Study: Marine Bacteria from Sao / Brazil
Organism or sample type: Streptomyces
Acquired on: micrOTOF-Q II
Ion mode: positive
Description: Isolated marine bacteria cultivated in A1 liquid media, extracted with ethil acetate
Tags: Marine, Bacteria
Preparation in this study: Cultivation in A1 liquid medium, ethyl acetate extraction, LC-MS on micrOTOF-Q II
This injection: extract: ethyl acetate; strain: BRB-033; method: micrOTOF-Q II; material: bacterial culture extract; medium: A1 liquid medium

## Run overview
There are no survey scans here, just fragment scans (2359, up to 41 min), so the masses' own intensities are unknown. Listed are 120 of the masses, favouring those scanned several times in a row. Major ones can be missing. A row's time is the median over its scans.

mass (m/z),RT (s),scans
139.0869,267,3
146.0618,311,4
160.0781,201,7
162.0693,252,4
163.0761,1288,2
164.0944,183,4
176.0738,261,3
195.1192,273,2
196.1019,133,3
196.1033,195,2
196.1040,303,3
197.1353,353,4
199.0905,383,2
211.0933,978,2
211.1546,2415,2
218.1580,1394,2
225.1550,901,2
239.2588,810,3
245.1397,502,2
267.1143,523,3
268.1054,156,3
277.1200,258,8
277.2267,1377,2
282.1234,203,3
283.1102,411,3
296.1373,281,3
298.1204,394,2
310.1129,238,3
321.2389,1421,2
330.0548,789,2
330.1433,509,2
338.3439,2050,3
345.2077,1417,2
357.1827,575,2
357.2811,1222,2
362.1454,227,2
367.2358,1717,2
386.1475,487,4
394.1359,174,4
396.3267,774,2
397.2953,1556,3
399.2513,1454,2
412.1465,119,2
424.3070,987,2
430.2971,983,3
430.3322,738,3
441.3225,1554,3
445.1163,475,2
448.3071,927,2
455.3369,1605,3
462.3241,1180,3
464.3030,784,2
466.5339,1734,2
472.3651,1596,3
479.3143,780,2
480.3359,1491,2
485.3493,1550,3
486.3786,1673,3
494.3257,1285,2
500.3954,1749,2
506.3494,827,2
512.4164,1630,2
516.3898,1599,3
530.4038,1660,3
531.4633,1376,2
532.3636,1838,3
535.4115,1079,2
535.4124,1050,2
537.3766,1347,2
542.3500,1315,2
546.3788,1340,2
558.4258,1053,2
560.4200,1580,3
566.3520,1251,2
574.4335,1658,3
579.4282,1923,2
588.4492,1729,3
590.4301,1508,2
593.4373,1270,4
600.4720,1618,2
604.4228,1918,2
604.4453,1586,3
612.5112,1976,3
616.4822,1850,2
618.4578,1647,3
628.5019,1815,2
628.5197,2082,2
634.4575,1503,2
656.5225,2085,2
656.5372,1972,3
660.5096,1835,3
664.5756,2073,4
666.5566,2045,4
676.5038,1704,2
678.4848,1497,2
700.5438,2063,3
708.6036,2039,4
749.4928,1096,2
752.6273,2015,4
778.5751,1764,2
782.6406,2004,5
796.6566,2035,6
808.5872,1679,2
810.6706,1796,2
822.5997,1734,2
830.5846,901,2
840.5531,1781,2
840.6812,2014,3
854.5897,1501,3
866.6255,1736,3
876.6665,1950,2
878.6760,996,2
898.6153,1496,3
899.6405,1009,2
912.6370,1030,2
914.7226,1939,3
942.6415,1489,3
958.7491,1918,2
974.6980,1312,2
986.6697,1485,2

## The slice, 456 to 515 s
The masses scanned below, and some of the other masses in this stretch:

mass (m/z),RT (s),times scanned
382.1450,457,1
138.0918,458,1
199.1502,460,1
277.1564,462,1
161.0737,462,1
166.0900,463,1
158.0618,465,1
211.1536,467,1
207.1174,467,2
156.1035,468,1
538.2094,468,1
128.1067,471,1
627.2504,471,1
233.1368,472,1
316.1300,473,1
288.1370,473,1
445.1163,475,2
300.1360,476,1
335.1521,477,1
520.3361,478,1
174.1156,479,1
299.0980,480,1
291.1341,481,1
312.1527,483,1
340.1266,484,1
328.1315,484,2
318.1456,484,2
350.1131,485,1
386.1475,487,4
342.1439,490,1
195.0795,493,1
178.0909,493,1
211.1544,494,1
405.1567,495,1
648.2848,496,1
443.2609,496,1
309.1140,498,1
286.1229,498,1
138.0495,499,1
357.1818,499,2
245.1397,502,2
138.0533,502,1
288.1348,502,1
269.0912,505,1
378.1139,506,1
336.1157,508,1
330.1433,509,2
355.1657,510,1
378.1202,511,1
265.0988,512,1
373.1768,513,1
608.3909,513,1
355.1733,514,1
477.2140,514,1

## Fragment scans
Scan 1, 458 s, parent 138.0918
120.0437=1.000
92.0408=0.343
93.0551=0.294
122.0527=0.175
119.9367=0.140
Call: Ion C8H12NO+, likely [M+H]+ of C8H11NO; structure open. Much of the strong signal is not assigned to this ion.

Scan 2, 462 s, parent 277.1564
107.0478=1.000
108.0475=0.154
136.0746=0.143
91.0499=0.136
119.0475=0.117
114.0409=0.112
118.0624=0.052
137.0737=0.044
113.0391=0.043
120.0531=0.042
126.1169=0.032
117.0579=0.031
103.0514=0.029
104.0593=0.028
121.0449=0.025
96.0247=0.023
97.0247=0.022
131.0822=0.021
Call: [M+H]+ of C15H20N2O3; probably Cyclo(Tyr-Leu), CC(C)CC1NC(=O)C(Cc2ccc(O)cc2)NC1=O or a near isomer. Confidence 0.78. Likely class: Carboxylic acids and derivatives.
Possible structures for C15H20N2O3 [M+H]+ (probability): Cyclo(Tyr-Leu), CC(C)CC1NC(=O)C(Cc2ccc(O)cc2)NC1=O, p=0.27; CCC(C)C1NC(=O)C(Cc2ccc(O)cc2)NC1=O, p=0.14; something else, p=0.59
Annotated peaks: 136.0746 C8H10NO+; 119.0475 C8H7O+; 113.0391 C9H5+; 107.0478 C7H7O+; 91.0499 C2H7N2O2+

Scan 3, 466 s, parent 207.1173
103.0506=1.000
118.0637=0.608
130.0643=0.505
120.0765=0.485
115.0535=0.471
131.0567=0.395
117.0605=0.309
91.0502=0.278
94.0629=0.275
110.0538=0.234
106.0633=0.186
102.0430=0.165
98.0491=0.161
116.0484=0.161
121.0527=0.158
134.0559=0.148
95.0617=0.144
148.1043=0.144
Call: No annotation.

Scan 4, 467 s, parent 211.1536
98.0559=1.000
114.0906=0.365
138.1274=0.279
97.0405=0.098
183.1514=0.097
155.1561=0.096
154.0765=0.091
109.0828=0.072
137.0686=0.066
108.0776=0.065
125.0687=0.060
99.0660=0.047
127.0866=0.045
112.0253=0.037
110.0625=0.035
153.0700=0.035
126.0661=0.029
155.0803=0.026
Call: Small ions: 138.1274 C9H16N+.

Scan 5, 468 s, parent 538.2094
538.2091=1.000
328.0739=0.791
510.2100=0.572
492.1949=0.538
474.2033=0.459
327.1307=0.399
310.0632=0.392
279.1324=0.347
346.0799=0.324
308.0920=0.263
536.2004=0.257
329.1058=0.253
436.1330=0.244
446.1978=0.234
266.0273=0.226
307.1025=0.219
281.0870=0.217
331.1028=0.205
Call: Losses from the precursor: CO to 510.2100. Tentative formulas, best first: C24H37NNaO9S+, score 0.13.

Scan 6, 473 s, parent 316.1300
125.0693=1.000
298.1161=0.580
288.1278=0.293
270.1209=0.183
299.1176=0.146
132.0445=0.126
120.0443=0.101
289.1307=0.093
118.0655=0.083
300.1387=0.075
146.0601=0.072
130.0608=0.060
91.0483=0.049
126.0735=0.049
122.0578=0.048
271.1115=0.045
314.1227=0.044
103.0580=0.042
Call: Ion C16H18N3O4+, likely [M+H]+ of C16H17N3O4; structure open. Confidence 0.84.
Possible structures for C16H17N3O4 [M+H]+ (probability): Asperochramide D, O=C1NC(CC2(O)C(=O)Nc3ccccc32)C(=O)N2CCCC12, p=0.18; Maremycin D2, C=C1NC(=O)C(C(C)C2(O)C(=O)N(C)c3ccccc32)NC1=O, p=0.16; something else, p=0.66
Annotated peaks: 298.1161 C16H16N3O3+; 270.1209 C15H16N3O2+; 146.0601 C9H8NO+; 132.0445 C8H6NO+; 130.0608 C4H8N3O2+; 125.0693 C6H9N2O+; 122.0578 C7H8NO+; 120.0443 C7H6NO+; 118.0655 C8H8N+; 91.0483 C2H7N2O2+

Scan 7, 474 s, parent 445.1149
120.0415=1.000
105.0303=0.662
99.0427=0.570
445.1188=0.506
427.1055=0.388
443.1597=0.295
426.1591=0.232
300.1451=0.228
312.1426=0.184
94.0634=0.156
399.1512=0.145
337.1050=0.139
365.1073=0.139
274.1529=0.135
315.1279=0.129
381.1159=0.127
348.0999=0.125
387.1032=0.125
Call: Tentative formulas, best first: C20H23ClN2NaO6+, score 0.17.

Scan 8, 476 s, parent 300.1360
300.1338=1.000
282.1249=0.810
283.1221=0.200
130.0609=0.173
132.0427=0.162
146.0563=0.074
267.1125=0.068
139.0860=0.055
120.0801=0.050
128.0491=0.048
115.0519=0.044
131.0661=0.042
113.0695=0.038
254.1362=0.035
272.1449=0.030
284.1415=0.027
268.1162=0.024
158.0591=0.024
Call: Ion C16H18N3O3+, likely [M+H]+ of C16H17N3O3; structure open. Confidence 0.83.
Possible structures for C16H17N3O3 [M+H]+ (probability): O=C1C2CC3(O)c4ccccc4NC3N2C(=O)C2CCCN12, p=0.22; O=C1NC(CC23OC2Nc2ccccc23)C(=O)N2CCCC12 (in silico), p=0.06; CC12CCC(=O)N1C(Cc1c[nH]c3ccccc13)C(=O)N2O, p=0.04; something else, p=0.68
Annotated peaks: 282.1249 C16H16N3O2+; 146.0563 C4H8N3O3+; 139.0860 C7H11N2O+; 132.0427 C8H6NO+; 130.0609 C4H8N3O2+; 128.0491 C9H6N+; 120.0801 C8H10N+; 115.0519 C9H7+; 113.0695 C5H9N2O+

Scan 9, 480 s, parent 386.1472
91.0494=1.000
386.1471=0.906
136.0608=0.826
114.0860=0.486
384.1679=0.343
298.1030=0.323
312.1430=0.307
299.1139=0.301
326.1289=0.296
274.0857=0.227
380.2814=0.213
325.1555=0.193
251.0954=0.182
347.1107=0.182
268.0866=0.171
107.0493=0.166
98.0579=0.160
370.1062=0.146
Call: Ion C18H20N5O5+, likely [M+H]+ of C18H19N5O5; structure open. Confidence 0.89. Likely class: Purine nucleosides. A better scan would help confirm this.
Possible structures for C18H19N5O5 [M+H]+ (probability): Cc1ccc(C(=O)OCC2OC(n3cnc4c(N)ncnc43)C(O)C2O)cc1, p=0.11; Nc1ncnc2c1ncn2C1OC(COC(=O)Cc2ccccc2)C(O)C1O, p=0.08; something else, p=0.81
Annotated peaks: 386.1471 C18H20N5O5+ precursor; 312.1430 C16H18N5O2+; 299.1139 C15H15N4O3+; 107.0493 C7H7O+; 91.0494 C2H7N2O2+

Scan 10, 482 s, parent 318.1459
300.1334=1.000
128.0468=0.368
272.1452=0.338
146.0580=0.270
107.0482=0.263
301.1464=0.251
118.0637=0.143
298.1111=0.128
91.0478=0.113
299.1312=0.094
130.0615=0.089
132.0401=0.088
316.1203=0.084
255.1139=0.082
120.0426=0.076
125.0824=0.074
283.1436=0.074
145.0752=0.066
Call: Best ion formula, uncertain: C16H20N3O4+. Confidence 0.60.
Annotated peaks: 300.1334 C16H18N3O3+; 255.1139 C15H15N2O2+; 146.0580 C9H8NO+; 145.0752 C9H9N2+; 132.0401 C3H6N3O3+; 130.0615 C4H8N3O2+; 120.0426 C7H6NO+; 118.0637 C8H8N+; 107.0482 C7H7O+

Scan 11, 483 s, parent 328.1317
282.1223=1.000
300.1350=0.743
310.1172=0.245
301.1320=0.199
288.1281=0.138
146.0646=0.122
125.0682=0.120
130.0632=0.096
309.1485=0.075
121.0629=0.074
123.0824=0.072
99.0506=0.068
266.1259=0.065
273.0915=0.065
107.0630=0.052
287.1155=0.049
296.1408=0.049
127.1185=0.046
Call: Losses from the precursor: H2O to 310.1172, CO to 300.1350, CH2O2 to 282.1223.

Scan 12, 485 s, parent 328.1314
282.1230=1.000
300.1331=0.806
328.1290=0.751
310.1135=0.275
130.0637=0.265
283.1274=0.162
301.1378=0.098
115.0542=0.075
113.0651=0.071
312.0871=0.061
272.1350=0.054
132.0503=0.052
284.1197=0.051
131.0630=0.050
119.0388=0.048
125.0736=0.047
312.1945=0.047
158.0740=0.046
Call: Best ion formula, uncertain: C17H18N3O4+. Confidence 0.60.
Annotated peaks: 328.1290 C17H18N3O4+ precursor; 300.1331 C16H18N3O3+; 282.1230 C16H16N3O2+; 272.1350 C15H18N3O2+; 130.0637 C9H8N+; 115.0542 C9H7+

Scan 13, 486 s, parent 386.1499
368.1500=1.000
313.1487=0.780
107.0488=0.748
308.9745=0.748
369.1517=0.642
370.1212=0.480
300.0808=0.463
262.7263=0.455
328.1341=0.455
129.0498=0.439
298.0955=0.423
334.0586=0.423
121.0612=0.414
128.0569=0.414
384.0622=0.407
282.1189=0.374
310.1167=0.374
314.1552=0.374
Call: Best ion formula, uncertain: C18H20N5O5+. A better scan would help confirm this.

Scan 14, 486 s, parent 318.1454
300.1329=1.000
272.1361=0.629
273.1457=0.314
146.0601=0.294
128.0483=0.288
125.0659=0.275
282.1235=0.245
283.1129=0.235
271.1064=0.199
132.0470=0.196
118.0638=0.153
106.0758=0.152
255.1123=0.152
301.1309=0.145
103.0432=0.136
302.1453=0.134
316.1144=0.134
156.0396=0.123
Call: Best ion formula, uncertain: C16H20N3O4+. Confidence 0.63.
Annotated peaks: 300.1329 C16H18N3O3+; 282.1235 C16H16N3O2+; 272.1361 C15H18N3O2+; 271.1064 C15H15N2O3+; 255.1123 C15H15N2O2+; 156.0396 C5H6N3O3+; 146.0601 C9H8NO+; 128.0483 C9H6N+; 118.0638 C8H8N+

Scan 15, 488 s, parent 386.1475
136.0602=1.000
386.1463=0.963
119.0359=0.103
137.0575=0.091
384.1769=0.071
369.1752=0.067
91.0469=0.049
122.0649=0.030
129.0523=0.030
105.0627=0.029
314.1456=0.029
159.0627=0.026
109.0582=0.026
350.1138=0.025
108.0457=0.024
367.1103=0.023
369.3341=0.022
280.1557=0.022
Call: Ion C18H20N5O5+, likely [M+H]+ of C18H19N5O5; structure open. Confidence 0.92. Likely class: Purine nucleosides. A better scan would help confirm this.
Possible structures for C18H19N5O5 [M+H]+ (probability): Cc1ccc(C(=O)OCC2OC(n3cnc4c(N)ncnc43)C(O)C2O)cc1, p=0.12; Nc1ncnc2c1ncn2C1OC(COC(=O)Cc2ccccc2)C(O)C1O, p=0.09; something else, p=0.79

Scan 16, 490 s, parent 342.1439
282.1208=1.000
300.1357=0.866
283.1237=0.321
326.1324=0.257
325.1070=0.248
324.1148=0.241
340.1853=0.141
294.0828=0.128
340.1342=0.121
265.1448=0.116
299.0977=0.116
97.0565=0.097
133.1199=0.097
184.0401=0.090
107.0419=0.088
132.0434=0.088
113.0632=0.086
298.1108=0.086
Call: Losses from the precursor: C2H4O2 to 282.1208. Small ions: 133.1199 C7H17O2+.

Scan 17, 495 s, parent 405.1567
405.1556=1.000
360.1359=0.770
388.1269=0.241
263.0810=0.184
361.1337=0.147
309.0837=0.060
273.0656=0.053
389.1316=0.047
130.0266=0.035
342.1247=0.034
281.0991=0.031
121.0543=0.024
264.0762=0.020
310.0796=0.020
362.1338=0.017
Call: Losses from the precursor: NH3 to 388.1269. Tentative formulas, best first: C17H26N4NaO4S+, score 0.13.

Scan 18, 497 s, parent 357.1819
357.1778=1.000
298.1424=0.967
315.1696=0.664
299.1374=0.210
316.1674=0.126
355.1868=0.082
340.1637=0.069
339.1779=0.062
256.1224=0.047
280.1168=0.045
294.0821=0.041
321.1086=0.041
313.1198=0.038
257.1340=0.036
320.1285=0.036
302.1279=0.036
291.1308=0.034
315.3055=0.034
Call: Best ion formula, uncertain: C20H25N2O4+. Confidence 0.53.
Annotated peaks: 357.1778 C20H25N2O4+ precursor; 315.1696 C18H23N2O3+; 299.1374 C17H19N2O3+; 298.1424 C18H20NO3+

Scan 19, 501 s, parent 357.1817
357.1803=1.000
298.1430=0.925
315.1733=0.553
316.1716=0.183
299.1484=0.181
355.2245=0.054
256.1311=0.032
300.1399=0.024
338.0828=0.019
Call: Ion C20H25N2O4+, likely [M+H]+ of C20H24N2O4; structure open. Confidence 0.76.
Possible structures for C20H24N2O4 [M+H]+ (probability): CC(=O)NCCc1ccc(O)cc1-c1cc(O)ccc1CCNC(C)=O (in silico), p=0.09; CC(=O)NCCc1cccc(O)c1-c1c(O)cccc1CCNC(C)=O, p=0.08; CC(=O)NCCc1ccc(Oc2cc(CCNC(C)=O)ccc2O)cc1, p=0.08; CC(=O)NCCc1ccc(O)c(-c2cc(CCNC(C)=O)ccc2O)c1, p=0.07; something else, p=0.68
Annotated peaks: 357.1803 C20H25N2O4+ precursor; 298.1430 C18H20NO3+

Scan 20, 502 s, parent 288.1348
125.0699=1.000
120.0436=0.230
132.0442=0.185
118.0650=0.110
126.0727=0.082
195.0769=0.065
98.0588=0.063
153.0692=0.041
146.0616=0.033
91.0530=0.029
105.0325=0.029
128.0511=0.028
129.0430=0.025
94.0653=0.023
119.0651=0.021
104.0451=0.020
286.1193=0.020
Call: Best ion formula, uncertain: C15H18N3O3+. Confidence 0.80.
Annotated peaks: 195.0769 C9H11N2O3+; 153.0692 C12H9+; 132.0442 C8H6NO+; 125.0699 C6H9N2O+; 120.0436 C7H6NO+; 118.0650 C8H8N+; 98.0588 C5H8NO+

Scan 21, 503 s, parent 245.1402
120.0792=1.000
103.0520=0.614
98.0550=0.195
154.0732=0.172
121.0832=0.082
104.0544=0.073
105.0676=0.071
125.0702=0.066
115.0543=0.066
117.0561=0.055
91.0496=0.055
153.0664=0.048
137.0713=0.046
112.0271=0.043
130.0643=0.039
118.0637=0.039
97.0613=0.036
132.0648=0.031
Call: Losses from the precursor: C3H9NO2 to 154.0732. Tentative formulas, best first: C13H17N4O+, score 0.31.

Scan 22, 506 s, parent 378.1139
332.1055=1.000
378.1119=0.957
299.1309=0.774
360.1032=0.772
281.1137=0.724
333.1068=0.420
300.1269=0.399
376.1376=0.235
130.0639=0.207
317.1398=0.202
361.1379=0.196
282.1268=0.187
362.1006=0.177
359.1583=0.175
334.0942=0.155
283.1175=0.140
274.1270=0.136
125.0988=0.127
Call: Best ion formula, uncertain: C17H20N3O5S+.

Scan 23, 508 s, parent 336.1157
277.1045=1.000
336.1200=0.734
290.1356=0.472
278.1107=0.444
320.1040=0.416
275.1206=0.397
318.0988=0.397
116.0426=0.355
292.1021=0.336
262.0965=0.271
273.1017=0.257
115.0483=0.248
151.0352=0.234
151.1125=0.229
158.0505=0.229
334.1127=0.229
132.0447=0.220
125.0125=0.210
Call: Small ions: 151.1125 C10H15O+, 115.0483 C4H7N2O2+.

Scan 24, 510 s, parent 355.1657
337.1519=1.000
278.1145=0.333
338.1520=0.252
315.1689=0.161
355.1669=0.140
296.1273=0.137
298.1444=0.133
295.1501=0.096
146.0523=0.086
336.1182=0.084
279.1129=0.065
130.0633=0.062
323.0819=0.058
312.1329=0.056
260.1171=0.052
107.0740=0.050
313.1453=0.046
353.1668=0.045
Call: Best ion formula, uncertain: C20H23N2O4+. Confidence 0.59.
Annotated peaks: 355.1669 C20H23N2O4+ precursor; 337.1519 C20H21N2O3+; 313.1453 C19H21O4+; 298.1444 C18H20NO3+; 296.1273 C18H18NO3+; 279.1129 C17H15N2O2+; 278.1145 C18H16NO2+; 130.0633 C9H8N+

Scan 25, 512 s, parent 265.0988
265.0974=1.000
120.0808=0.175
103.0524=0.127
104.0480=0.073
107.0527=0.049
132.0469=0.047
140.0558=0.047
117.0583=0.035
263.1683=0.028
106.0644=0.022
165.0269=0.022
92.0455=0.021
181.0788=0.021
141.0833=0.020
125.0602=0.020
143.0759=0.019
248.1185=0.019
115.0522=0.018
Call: Best ion formula, uncertain: C16H13N2O2+. A better scan would help confirm this.

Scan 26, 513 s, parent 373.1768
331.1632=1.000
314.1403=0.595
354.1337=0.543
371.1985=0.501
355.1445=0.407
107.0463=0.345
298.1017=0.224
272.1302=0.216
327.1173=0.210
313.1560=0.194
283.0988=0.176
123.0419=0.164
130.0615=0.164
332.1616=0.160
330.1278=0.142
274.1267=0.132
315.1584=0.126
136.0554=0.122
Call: Best ion formula, uncertain: C20H25N2O5+. Confidence 0.56.
Possible structures for C20H24N2O5 [M+H]+ (probability): diamfenetide, CC(=O)Nc1ccc(OCCOCCOc2ccc(NC(C)=O)cc2)cc1, p=0.49; something else, p=0.51
Annotated peaks: 331.1632 C18H23N2O4+; 327.1173 C19H19O5+; 315.1584 C19H23O4+; 314.1403 C18H20NO4+; 313.1560 C18H21N2O3+; 123.0419 C7H7O2+; 107.0463 C2H7N2O3+

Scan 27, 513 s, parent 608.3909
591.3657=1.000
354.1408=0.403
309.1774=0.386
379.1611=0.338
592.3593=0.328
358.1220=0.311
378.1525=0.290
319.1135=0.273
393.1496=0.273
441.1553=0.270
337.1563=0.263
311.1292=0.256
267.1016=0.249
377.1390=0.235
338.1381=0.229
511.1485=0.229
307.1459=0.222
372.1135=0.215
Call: Best ion formula, uncertain: C26H58NO14+. A better scan would help confirm this.

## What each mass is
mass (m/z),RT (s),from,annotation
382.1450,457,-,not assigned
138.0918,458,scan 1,probably C8H11NO [M+H]+ (the spectrum may be mixed)
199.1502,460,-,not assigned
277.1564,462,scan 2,"likely Cyclo(Tyr-Leu) or an isomer, C15H20N2O3 [M+H]+"
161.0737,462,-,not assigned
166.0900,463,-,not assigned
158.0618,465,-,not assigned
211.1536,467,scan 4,not assigned
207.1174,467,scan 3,not assigned
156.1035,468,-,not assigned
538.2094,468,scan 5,not assigned
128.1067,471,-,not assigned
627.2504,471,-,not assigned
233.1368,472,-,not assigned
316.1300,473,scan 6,probably C16H17N3O4 [M+H]+
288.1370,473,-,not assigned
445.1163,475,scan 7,not assigned
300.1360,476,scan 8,probably C16H17N3O3 [M+H]+
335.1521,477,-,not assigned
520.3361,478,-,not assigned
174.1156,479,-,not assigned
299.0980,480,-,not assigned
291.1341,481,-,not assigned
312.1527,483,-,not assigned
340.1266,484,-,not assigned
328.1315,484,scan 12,tentatively C17H18N3O4+
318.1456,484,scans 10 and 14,tentatively C16H20N3O4+
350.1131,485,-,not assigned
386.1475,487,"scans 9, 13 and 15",probably C18H19N5O5 [M+H]+
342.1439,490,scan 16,not assigned
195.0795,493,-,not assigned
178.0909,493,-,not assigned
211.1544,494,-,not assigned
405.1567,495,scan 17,not assigned
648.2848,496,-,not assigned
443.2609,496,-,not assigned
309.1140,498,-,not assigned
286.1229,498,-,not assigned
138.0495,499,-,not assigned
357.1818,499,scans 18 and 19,probably C20H24N2O4 [M+H]+
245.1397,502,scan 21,not assigned
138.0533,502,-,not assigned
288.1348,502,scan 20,tentatively C15H18N3O3+
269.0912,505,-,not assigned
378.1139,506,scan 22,tentatively C17H20N3O5S+
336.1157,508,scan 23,not assigned
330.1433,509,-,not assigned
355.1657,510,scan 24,tentatively C20H23N2O4+
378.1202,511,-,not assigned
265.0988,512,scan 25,tentatively C16H13N2O2+
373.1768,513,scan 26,tentatively C20H25N2O5+
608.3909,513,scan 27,tentatively C26H58NO14+
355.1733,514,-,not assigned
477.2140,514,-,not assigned